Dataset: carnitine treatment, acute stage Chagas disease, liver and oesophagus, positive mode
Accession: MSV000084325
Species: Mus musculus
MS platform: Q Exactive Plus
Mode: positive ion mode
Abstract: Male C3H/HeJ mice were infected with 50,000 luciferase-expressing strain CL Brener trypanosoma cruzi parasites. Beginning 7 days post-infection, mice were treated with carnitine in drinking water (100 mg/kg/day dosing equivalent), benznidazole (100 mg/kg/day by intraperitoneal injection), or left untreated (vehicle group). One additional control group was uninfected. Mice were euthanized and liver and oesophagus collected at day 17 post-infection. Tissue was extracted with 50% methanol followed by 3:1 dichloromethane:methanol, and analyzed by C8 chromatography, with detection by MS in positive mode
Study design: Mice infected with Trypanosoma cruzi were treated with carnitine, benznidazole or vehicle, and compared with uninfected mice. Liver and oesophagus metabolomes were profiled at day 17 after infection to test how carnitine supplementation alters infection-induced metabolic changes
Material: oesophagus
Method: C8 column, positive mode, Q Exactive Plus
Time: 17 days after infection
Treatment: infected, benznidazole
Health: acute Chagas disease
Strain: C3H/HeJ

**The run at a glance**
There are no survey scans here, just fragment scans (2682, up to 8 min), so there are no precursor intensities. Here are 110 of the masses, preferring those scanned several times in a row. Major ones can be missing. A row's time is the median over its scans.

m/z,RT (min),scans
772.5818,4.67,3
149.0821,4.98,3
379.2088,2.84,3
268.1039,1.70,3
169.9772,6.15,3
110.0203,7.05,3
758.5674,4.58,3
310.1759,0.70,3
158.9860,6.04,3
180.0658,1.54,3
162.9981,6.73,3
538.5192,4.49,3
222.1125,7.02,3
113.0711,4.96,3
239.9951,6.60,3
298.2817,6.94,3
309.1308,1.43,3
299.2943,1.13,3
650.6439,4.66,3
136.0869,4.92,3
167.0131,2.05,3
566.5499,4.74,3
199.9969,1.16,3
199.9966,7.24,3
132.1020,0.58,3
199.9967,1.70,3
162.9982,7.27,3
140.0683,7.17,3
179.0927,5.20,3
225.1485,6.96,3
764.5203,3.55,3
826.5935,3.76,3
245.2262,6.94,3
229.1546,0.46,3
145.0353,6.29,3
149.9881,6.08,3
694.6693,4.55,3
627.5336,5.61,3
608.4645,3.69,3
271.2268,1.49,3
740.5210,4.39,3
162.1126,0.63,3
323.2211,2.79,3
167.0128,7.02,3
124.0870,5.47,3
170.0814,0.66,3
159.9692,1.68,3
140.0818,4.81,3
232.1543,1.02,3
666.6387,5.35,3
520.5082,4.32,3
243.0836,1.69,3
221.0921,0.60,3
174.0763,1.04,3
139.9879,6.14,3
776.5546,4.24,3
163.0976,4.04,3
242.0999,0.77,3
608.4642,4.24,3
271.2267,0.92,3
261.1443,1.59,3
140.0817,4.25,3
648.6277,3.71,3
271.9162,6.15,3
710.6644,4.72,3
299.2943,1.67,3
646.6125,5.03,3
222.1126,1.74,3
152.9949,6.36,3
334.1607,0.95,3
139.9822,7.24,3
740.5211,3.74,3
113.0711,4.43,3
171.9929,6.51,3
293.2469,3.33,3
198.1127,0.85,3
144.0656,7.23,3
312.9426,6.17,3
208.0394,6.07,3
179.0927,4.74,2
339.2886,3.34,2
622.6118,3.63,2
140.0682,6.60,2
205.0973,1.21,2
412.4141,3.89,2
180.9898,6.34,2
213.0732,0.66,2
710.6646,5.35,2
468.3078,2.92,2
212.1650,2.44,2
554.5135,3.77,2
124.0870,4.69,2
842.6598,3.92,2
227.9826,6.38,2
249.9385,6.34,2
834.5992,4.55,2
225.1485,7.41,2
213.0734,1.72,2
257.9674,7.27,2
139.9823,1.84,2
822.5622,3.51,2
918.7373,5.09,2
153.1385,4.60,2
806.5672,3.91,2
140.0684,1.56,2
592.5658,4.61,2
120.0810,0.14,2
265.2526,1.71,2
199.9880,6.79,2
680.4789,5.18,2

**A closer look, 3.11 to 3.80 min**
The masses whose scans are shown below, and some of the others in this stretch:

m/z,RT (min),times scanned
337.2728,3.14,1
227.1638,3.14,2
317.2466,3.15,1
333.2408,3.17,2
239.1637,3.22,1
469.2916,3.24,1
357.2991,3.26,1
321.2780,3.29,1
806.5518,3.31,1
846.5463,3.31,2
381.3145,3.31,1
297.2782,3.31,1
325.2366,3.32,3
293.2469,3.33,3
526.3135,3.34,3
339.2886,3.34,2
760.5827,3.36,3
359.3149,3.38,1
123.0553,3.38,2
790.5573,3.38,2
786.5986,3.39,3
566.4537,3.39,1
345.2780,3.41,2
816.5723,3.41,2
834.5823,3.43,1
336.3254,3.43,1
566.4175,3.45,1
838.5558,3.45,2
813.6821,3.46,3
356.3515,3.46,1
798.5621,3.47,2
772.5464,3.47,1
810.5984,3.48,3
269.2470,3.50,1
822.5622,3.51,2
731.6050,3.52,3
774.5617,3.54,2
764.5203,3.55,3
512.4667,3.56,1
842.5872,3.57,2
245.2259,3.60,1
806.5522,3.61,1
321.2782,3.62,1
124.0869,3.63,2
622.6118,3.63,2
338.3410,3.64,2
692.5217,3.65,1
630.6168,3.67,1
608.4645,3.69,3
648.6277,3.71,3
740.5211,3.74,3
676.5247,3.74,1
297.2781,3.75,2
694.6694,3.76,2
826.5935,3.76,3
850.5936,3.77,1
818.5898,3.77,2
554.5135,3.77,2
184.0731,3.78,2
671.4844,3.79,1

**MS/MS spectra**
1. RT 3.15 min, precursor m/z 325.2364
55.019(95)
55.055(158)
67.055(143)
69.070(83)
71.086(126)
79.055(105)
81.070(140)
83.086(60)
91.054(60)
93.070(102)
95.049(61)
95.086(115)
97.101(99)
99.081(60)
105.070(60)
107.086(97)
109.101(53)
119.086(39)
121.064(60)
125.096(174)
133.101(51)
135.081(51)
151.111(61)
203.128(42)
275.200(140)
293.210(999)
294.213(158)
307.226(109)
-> Tentatively the lipid FA 18:3;O2 methyl ester (C19H32O4, [M+H]+). Confidence 0.65.
Fragment ions:
  307.226: C19H31O3+ (loss of H2O)
  293.210: C18H29O3+ (loss of CH4O)
  275.200: C18H27O2+
  203.128: C10H19O4+
  151.111: C10H15O+
  135.081: C9H11O+
  133.101: C10H13+
  125.096: C8H13O+
  121.064: C8H9O+
  109.101: C8H13+
  107.086: C8H11+
  105.070: C8H9+
  99.081: C6H11O+
  97.101: C7H13+
  95.086: C7H11+
  95.049: C6H7O+
  93.070: C7H9+
  91.054: C7H7+
  83.086: C6H11+
  81.070: C6H9+
  79.055: C6H7+
  71.086: C5H11+
  69.070: C5H9+
  67.055: C5H7+
  55.055: C4H7+
  55.019: C3H3O+

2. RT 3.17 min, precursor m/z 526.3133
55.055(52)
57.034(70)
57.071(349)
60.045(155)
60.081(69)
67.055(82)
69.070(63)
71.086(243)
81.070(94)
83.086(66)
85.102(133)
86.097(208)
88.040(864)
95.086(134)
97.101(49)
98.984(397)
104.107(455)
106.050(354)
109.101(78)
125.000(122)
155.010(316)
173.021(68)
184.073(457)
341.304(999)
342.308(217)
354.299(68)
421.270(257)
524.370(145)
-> Tentatively the lipid LPS 18:0 (C24H48NO9P, [M+H]+). Confidence 0.91.
Fragment ions:
  421.270: C21H42O6P+
  341.304: C21H41O3+
  184.073: C5H15NO4P+
  173.021: C3H10O6P+
  155.010: C3H8O5P+
  125.000: C2H6O4P+
  109.101: C8H13+
  106.050: C3H8NO3+
  104.107: C5H14NO+
  98.984: H4O4P+
  97.101: C7H13+
  95.086: C7H11+
  88.040: C3H6NO2+
  86.097: C5H12N+
  85.102: C6H13+
  83.086: C6H11+
  81.070: C6H9+
  71.086: C5H11+
  69.070: C5H9+
  67.055: C5H7+
  60.081: C3H10N+
  60.045: C2H6NO+
  57.071: C4H9+
  57.034: C3H5O+
  55.055: C4H7+

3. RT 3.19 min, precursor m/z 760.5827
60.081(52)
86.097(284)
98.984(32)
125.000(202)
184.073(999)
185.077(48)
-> Lipid: PC 34:1 (C42H82NO8P, [M+H]+).
Fragment ions:
  184.073: C5H15NO4P+
  125.000: C2H6O4P+
  86.097: C5H12N+
  60.081: C3H10N+

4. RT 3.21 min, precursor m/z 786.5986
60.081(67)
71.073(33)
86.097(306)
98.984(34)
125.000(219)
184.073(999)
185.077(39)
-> Fragments are those of a phosphatidylcholine. Mass fits PC 36:2, C44H84NO8P, as [M+H]+. Sum composition; the individual chains are not resolved.
Fragment ions:
  184.073: C5H15NO4P+
  125.000: C2H6O4P+
  86.097: C5H12N+
  60.081: C3H10N+

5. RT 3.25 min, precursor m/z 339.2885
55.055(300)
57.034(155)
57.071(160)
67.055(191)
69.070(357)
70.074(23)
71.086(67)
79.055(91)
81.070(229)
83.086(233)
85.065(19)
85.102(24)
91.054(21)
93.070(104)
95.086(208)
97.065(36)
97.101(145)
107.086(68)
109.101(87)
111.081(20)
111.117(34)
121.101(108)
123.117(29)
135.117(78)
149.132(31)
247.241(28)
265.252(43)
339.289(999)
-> Composition C21H39O3+; not identified further. Confidence 1.00. Likely class: Glycerolipids.
Fragment ions:
  339.289: C21H39O3+ precursor
  265.252: C18H33O+ (loss of C3H6O2)
  149.132: C11H17+
  135.117: C10H15+
  123.117: C9H15+
  121.101: C9H13+
  111.117: C8H15+
  111.081: C7H11O+
  109.101: C8H13+
  107.086: C8H11+
  97.101: C7H13+
  97.065: C6H9O+
  95.086: C7H11+
  93.070: C7H9+
  91.054: C7H7+
  85.102: C6H13+
  85.065: C5H9O+
  83.086: C6H11+
  81.070: C6H9+
  79.055: C6H7+
  71.086: C5H11+
  69.070: C5H9+
  67.055: C5H7+
  57.071: C4H9+
  57.034: C3H5O+
  55.055: C4H7+

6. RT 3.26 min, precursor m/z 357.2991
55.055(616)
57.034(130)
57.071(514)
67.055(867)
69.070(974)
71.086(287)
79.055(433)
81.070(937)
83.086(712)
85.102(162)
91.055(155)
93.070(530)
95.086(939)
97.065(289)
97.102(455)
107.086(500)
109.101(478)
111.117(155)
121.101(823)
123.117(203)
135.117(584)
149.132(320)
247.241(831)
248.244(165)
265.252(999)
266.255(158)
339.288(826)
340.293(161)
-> [M+H]+ of MG 18:1, C21H40O4. Confidence 0.96.
Fragment ions:
  265.252: C18H33O+ (loss of C3H8O3)
  247.241: C18H31+
  149.132: C11H17+
  135.117: C10H15+
  123.117: C9H15+
  121.101: C9H13+
  111.117: C8H15+
  109.101: C8H13+
  107.086: C8H11+
  97.102: C7H13+
  97.065: C6H9O+
  95.086: C7H11+
  93.070: C7H9+
  91.055: C7H7+
  85.102: C6H13+
  83.086: C6H11+
  81.070: C6H9+
  79.055: C6H7+
  71.086: C5H11+
  69.070: C5H9+
  67.055: C5H7+
  57.071: C4H9+
  57.034: C3H5O+
  55.055: C4H7+

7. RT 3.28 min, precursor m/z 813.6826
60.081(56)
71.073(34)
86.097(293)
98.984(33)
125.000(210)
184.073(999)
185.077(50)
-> [M+H]+ of SM 42:2;O2, C47H93N2O6P (rule-based lipid annotation).
Fragment ions:
  184.073: C5H15NO4P+
  125.000: C2H6O4P+
  86.097: C5H12N+
  60.081: C3H10N+

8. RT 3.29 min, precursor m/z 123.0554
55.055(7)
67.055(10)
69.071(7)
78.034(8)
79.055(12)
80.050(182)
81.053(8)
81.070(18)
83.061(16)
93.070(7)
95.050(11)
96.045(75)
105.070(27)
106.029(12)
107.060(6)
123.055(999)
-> Tentatively Nicotinamide, NC(=O)c1cccnc1 (C6H6N2O, [M+H]+). Confidence 0.58. Likely class: Pyridines and derivatives.
Fragment ions:
  123.055: C6H7N2O+ precursor
  106.029: C6H4NO+ (loss of NH3)
  96.045: C5H6NO+ (loss of HCN)
  80.050: C5H6N+ (loss of HNCO)
  78.034: C5H4N+ (loss of CH3NO)
  67.055: C5H7+ (loss of CN2O)
Structure candidates for C6H6N2O [M+H]+, most likely first:
  Nicotinamide, NC(=O)c1cccnc1, p=0.58
  not listed, p=0.42

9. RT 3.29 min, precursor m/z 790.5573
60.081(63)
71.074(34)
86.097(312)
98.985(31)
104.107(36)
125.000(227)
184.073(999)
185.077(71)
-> Tentatively the lipid PC 34:2;O2 (C42H80NO10P, [M+H]+). Confidence 0.64.
Fragment ions:
  184.073: C5H15NO4P+
  125.000: C2H6O4P+
  86.097: C5H12N+
  60.081: C3H10N+

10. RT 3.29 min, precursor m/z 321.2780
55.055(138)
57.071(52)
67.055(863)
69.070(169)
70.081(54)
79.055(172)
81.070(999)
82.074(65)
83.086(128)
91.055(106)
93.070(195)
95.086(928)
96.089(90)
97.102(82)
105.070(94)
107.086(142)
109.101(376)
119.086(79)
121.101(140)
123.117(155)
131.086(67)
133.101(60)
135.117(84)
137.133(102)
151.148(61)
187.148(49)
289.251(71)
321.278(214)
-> Comes out with scan 6, and together they fit one molecule, C21H40O4, as [M+H]+ there and [M+H-2H2O]+ here. Going by this scan only: Tentatively the lipid FA 20:2;O methyl ester (C21H38O3, [M+H-H2O]+). Confidence 0.83.
Fragment ions:
  321.278: C21H37O2+ precursor
  151.148: C11H19+
  137.133: C10H17+
  135.117: C10H15+
  133.101: C10H13+
  131.086: C10H11+
  123.117: C9H15+
  121.101: C9H13+
  119.086: C9H11+
  109.101: C8H13+
  107.086: C8H11+
  105.070: C8H9+
  97.102: C7H13+
  95.086: C7H11+
  93.070: C7H9+
  91.055: C7H7+
  83.086: C6H11+
  81.070: C6H9+
  79.055: C6H7+
  69.070: C5H9+
  67.055: C5H7+
  57.071: C4H9+
  55.055: C4H7+

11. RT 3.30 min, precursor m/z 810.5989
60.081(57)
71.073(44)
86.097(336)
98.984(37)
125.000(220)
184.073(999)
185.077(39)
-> Fragments are those of a phosphatidylcholine. Mass fits PC 38:4, C46H84NO8P, as [M+H]+. Sum composition; the individual chains are not resolved.
Fragment ions:
  184.073: C5H15NO4P+
  125.000: C2H6O4P+
  86.097: C5H12N+
  60.081: C3H10N+

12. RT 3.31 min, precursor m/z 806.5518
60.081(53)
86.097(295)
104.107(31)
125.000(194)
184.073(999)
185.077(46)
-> Composition C42H81NO11P+; not identified further. Confidence 0.96. Likely class: Glycerophospholipids.
Fragment ions:
  184.073: C5H15NO4P+
  125.000: C2H6O4P+
  86.097: C5H12N+
  60.081: C3H10N+

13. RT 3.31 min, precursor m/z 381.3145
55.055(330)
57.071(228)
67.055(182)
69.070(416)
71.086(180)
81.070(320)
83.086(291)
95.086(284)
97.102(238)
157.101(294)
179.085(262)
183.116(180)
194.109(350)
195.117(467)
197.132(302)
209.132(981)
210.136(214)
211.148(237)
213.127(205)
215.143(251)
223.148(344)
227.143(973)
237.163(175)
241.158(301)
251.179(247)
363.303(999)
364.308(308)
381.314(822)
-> Composition C27H41O+; not identified further. Confidence 0.99.
Fragment ions:
  381.314: C27H41O+ precursor
  251.179: C19H23+
  241.158: C17H21O+
  237.163: C18H21+
  227.143: C16H19O+
  223.148: C17H19+
  215.143: C15H19O+
  213.127: C15H17O+
  211.148: C16H19+
  209.132: C16H17+
  197.132: C15H17+
  195.117: C15H15+
  194.109: C15H14+•
  183.116: C14H15+
  179.085: C14H11+
  157.101: C12H13+
  97.102: C7H13+
  95.086: C7H11+
  83.086: C6H11+
  81.070: C6H9+
  71.086: C5H11+
  69.070: C5H9+
  67.055: C5H7+
  57.071: C4H9+
  55.055: C4H7+

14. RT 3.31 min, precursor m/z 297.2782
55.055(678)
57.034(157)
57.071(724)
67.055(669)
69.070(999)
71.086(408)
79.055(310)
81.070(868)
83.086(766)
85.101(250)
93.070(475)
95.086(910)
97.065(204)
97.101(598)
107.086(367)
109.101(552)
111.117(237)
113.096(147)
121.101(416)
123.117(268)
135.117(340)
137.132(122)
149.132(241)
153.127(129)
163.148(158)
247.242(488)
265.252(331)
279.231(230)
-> Tentatively the lipid FA 18:1 methyl ester (C19H36O2, [M+H]+). Confidence 0.64.
Fragment ions:
  247.242: C18H31+
  163.148: C12H19+
  153.127: C10H17O+
  149.132: C11H17+
  137.132: C10H17+
  135.117: C10H15+
  123.117: C9H15+
  121.101: C9H13+
  113.096: C7H13O+
  111.117: C8H15+
  109.101: C8H13+
  107.086: C8H11+
  97.101: C7H13+
  97.065: C6H9O+
  95.086: C7H11+
  93.070: C7H9+
  85.101: C6H13+
  83.086: C6H11+
  81.070: C6H9+
  79.055: C6H7+
  71.086: C5H11+
  69.070: C5H9+
  67.055: C5H7+
  57.071: C4H9+
  57.034: C3H5O+
  55.055: C4H7+

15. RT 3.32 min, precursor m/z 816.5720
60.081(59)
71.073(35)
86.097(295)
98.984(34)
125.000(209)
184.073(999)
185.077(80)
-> Tentative composition C44H83NO10P+. Confidence 0.81.
Fragment ions:
  184.073: C5H15NO4P+
  125.000: C2H6O4P+
  86.097: C5H12N+
  60.081: C3H10N+

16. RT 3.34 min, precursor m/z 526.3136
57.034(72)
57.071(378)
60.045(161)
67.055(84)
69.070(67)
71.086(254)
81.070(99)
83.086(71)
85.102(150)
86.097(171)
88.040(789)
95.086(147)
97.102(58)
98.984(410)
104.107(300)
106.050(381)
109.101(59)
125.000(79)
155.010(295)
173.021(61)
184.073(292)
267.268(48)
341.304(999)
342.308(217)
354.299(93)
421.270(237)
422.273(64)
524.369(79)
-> [M+H]+ of LPS 18:0, C24H48NO9P. Confidence 0.93.
Fragment ions:
  421.270: C21H42O6P+
  341.304: C21H41O3+
  267.268: C18H35O+
  184.073: C5H15NO4P+
  173.021: C3H10O6P+
  155.010: C3H8O5P+
  125.000: C2H6O4P+
  109.101: C8H13+
  106.050: C3H8NO3+
  104.107: C5H14NO+
  98.984: H4O4P+
  97.102: C7H13+
  95.086: C7H11+
  88.040: C3H6NO2+
  86.097: C5H12N+
  85.102: C6H13+
  83.086: C6H11+
  81.070: C6H9+
  71.086: C5H11+
  69.070: C5H9+
  67.055: C5H7+
  60.045: C2H6NO+
  57.071: C4H9+
  57.034: C3H5O+

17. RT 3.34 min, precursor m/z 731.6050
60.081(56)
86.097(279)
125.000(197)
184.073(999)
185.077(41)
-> [M+H]+ of SM 36:1;O2, C41H83N2O6P (rule-based lipid annotation). Sum composition; the individual chains are not resolved.
Fragment ions:
  184.073: C5H15NO4P+
  125.000: C2H6O4P+
  86.097: C5H12N+
  60.081: C3H10N+

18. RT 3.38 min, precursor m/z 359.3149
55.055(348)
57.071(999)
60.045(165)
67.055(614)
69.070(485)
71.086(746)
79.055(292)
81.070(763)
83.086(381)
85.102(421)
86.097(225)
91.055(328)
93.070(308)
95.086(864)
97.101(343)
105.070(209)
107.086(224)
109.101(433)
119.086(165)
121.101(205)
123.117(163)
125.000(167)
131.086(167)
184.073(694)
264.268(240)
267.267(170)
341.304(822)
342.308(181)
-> By mass alone: 131.086 C10H11+, 123.117 C9H15+, 121.101 C9H13+, 119.086 C9H11+, 109.101 C8H13+, 107.086 C8H11+, 105.070 C8H9+, 97.101 C7H13+, 95.086 C7H11+, 93.070 C7H9+, 91.055 C7H7+, 86.097 C5H12N+, 85.102 C6H13+, 83.086 C6H11+, 81.070 C6H9+, 79.055 C6H7+, 71.086 C5H11+, 69.070 C5H9+, 67.055 C5H7+, 60.045 C2H6NO+, 57.071 C4H9+, 55.055 C4H7+. Possible markers: 91.055 (benzyl or tropylium).

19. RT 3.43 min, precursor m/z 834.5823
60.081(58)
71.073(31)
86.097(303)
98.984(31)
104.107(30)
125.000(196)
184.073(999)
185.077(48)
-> Tentatively the lipid PC 36:2;O3 (C44H84NO11P, [M+H]+). Confidence 0.53.
Fragment ions:
  184.073: C5H15NO4P+
  125.000: C2H6O4P+
  86.097: C5H12N+
  60.081: C3H10N+

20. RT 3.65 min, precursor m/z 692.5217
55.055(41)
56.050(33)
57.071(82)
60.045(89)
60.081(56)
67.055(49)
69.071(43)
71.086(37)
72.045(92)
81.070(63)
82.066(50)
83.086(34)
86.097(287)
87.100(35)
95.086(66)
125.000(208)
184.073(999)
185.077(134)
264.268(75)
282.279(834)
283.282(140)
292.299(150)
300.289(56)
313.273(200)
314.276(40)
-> [M+H]+ of PC 29:0, C37H74NO8P (rule-based lipid annotation). Only the total of carbons and double bonds is known.
Fragment ions:
  313.273: C19H37O3+
  300.289: C18H38NO2+
  292.299: C20H38N+
  282.279: C18H36NO+
  264.268: C18H34N+
  184.073: C5H15NO4P+
  125.000: C2H6O4P+
  95.086: C7H11+
  86.097: C5H12N+
  82.066: C5H8N+
  81.070: C6H9+
  72.045: C3H6NO+
  69.071: C5H9+
  67.055: C5H7+
  60.081: C3H10N+
  60.045: C2H6NO+
  57.071: C4H9+
  55.055: C4H7+

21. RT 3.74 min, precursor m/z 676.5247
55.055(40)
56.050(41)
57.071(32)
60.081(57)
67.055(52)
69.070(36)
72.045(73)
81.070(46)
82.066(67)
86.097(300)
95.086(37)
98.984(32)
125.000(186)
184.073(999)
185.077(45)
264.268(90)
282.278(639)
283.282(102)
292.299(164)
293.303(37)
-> ether phosphatidylcholine; PC O-29:1; C37H74NO7P; [M+H]+.
Fragment ions:
  292.299: C20H38N+
  282.278: C18H36NO+
  264.268: C18H34N+
  184.073: C5H15NO4P+
  125.000: C2H6O4P+
  86.097: C5H12N+
  82.066: C5H8N+
  81.070: C6H9+
  72.045: C3H6NO+
  67.055: C5H7+
  60.081: C3H10N+
  56.050: C3H6N+

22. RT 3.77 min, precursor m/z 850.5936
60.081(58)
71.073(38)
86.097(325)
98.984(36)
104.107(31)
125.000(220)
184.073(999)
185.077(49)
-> Tentatively the lipid PC 40:6;O (C48H84NO9P, [M+H]+). Confidence 0.68.
Fragment ions:
  184.073: C5H15NO4P+
  125.000: C2H6O4P+
  86.097: C5H12N+
  60.081: C3H10N+

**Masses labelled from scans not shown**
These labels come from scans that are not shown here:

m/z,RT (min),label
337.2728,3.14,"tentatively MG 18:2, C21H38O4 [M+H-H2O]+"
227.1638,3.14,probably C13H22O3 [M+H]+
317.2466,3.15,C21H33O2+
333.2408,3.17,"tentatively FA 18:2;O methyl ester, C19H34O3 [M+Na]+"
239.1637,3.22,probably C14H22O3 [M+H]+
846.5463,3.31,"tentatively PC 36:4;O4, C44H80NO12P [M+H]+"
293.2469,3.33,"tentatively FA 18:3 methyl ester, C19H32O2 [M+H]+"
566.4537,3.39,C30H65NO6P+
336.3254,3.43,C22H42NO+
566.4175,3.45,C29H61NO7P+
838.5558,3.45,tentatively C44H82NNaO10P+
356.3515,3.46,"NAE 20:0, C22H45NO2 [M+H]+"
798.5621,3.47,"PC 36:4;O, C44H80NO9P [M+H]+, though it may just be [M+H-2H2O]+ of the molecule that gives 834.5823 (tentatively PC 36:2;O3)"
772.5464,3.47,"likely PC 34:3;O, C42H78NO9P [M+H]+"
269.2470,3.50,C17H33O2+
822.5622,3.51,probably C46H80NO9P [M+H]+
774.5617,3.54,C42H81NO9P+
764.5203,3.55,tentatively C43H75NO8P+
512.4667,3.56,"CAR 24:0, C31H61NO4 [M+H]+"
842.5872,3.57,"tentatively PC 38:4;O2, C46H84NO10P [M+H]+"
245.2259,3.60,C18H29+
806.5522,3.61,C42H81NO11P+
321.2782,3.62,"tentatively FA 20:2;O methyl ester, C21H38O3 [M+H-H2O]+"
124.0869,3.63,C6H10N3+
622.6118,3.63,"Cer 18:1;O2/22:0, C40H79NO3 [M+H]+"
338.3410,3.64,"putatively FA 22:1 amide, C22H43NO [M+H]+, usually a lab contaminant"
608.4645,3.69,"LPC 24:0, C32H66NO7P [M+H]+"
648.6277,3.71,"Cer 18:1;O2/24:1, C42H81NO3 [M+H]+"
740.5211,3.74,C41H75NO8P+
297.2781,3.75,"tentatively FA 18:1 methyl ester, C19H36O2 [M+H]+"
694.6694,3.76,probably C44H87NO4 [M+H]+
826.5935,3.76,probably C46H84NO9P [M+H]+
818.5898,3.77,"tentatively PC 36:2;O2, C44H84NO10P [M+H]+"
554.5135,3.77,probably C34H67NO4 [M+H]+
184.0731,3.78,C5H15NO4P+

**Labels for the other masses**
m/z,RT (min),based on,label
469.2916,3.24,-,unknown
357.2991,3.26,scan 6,"MG 18:1, C21H40O4 [M+H]+"
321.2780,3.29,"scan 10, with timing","tentatively FA 20:2;O methyl ester, C21H38O3 [M+H-H2O]+, though it may just be [M+H-2H2O]+ of the molecule that gives 357.2991 (MG 18:1)"
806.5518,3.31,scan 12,C42H81NO11P+
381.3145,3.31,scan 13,C27H41O+
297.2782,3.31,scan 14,"tentatively FA 18:1 methyl ester, C19H36O2 [M+H]+"
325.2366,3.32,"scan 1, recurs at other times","tentatively FA 18:3;O2 methyl ester, C19H32O4 [M+H]+ (perhaps background, or a peak's tail)"
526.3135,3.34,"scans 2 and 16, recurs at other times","LPS 18:0, C24H48NO9P [M+H]+ (perhaps background, or a peak's tail)"
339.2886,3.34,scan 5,C21H39O3+
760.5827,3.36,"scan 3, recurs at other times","PC 34:1, C42H82NO8P [M+H]+ (perhaps background, or a peak's tail)"
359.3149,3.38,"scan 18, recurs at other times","unknown (perhaps background, or a peak's tail)"
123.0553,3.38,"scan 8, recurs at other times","tentatively Nicotinamide, C6H6N2O [M+H]+ (perhaps background, or a peak's tail)"
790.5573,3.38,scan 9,"tentatively PC 34:2;O2, C42H80NO10P [M+H]+"
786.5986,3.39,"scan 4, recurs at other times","PC 36:2, C44H84NO8P [M+H]+ (perhaps background, or a peak's tail)"
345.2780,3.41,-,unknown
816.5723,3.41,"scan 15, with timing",probably [M+H-H2O]+ of the molecule that gives 834.5823 (tentatively PC 36:2;O3)
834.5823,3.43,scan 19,"tentatively PC 36:2;O3, C44H84NO11P [M+H]+"
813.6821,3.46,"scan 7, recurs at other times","SM 42:2;O2, C47H93N2O6P [M+H]+ (perhaps background, or a peak's tail)"
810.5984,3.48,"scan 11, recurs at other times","PC 38:4, C46H84NO8P [M+H]+ (perhaps background, or a peak's tail)"
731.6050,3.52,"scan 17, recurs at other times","SM 36:1;O2, C41H83N2O6P [M+H]+ (perhaps background, or a peak's tail)"
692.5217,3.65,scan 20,"PC 29:0, C37H74NO8P [M+H]+"
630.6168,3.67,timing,probably [M+H-H2O]+ of the molecule that gives 648.6277 (Cer 18:1;O2/24:1)
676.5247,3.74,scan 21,"PC O-29:1, C37H74NO7P [M+H]+"
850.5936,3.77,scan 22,"tentatively PC 40:6;O, C48H84NO9P [M+H]+"
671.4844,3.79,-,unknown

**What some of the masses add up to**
- At 3.43 min, 2 masses probably come from one molecule, tentatively PC 36:2;O3 (C44H84NO11P): 834.5823 [M+H]+ and 816.5723 [M+H-H2O]+.
- At 3.71 min, 2 masses probably come from one molecule, Cer 18:1;O2/24:1 (C42H81NO3): 648.6277 [M+H]+ and 630.6168 [M+H-H2O]+.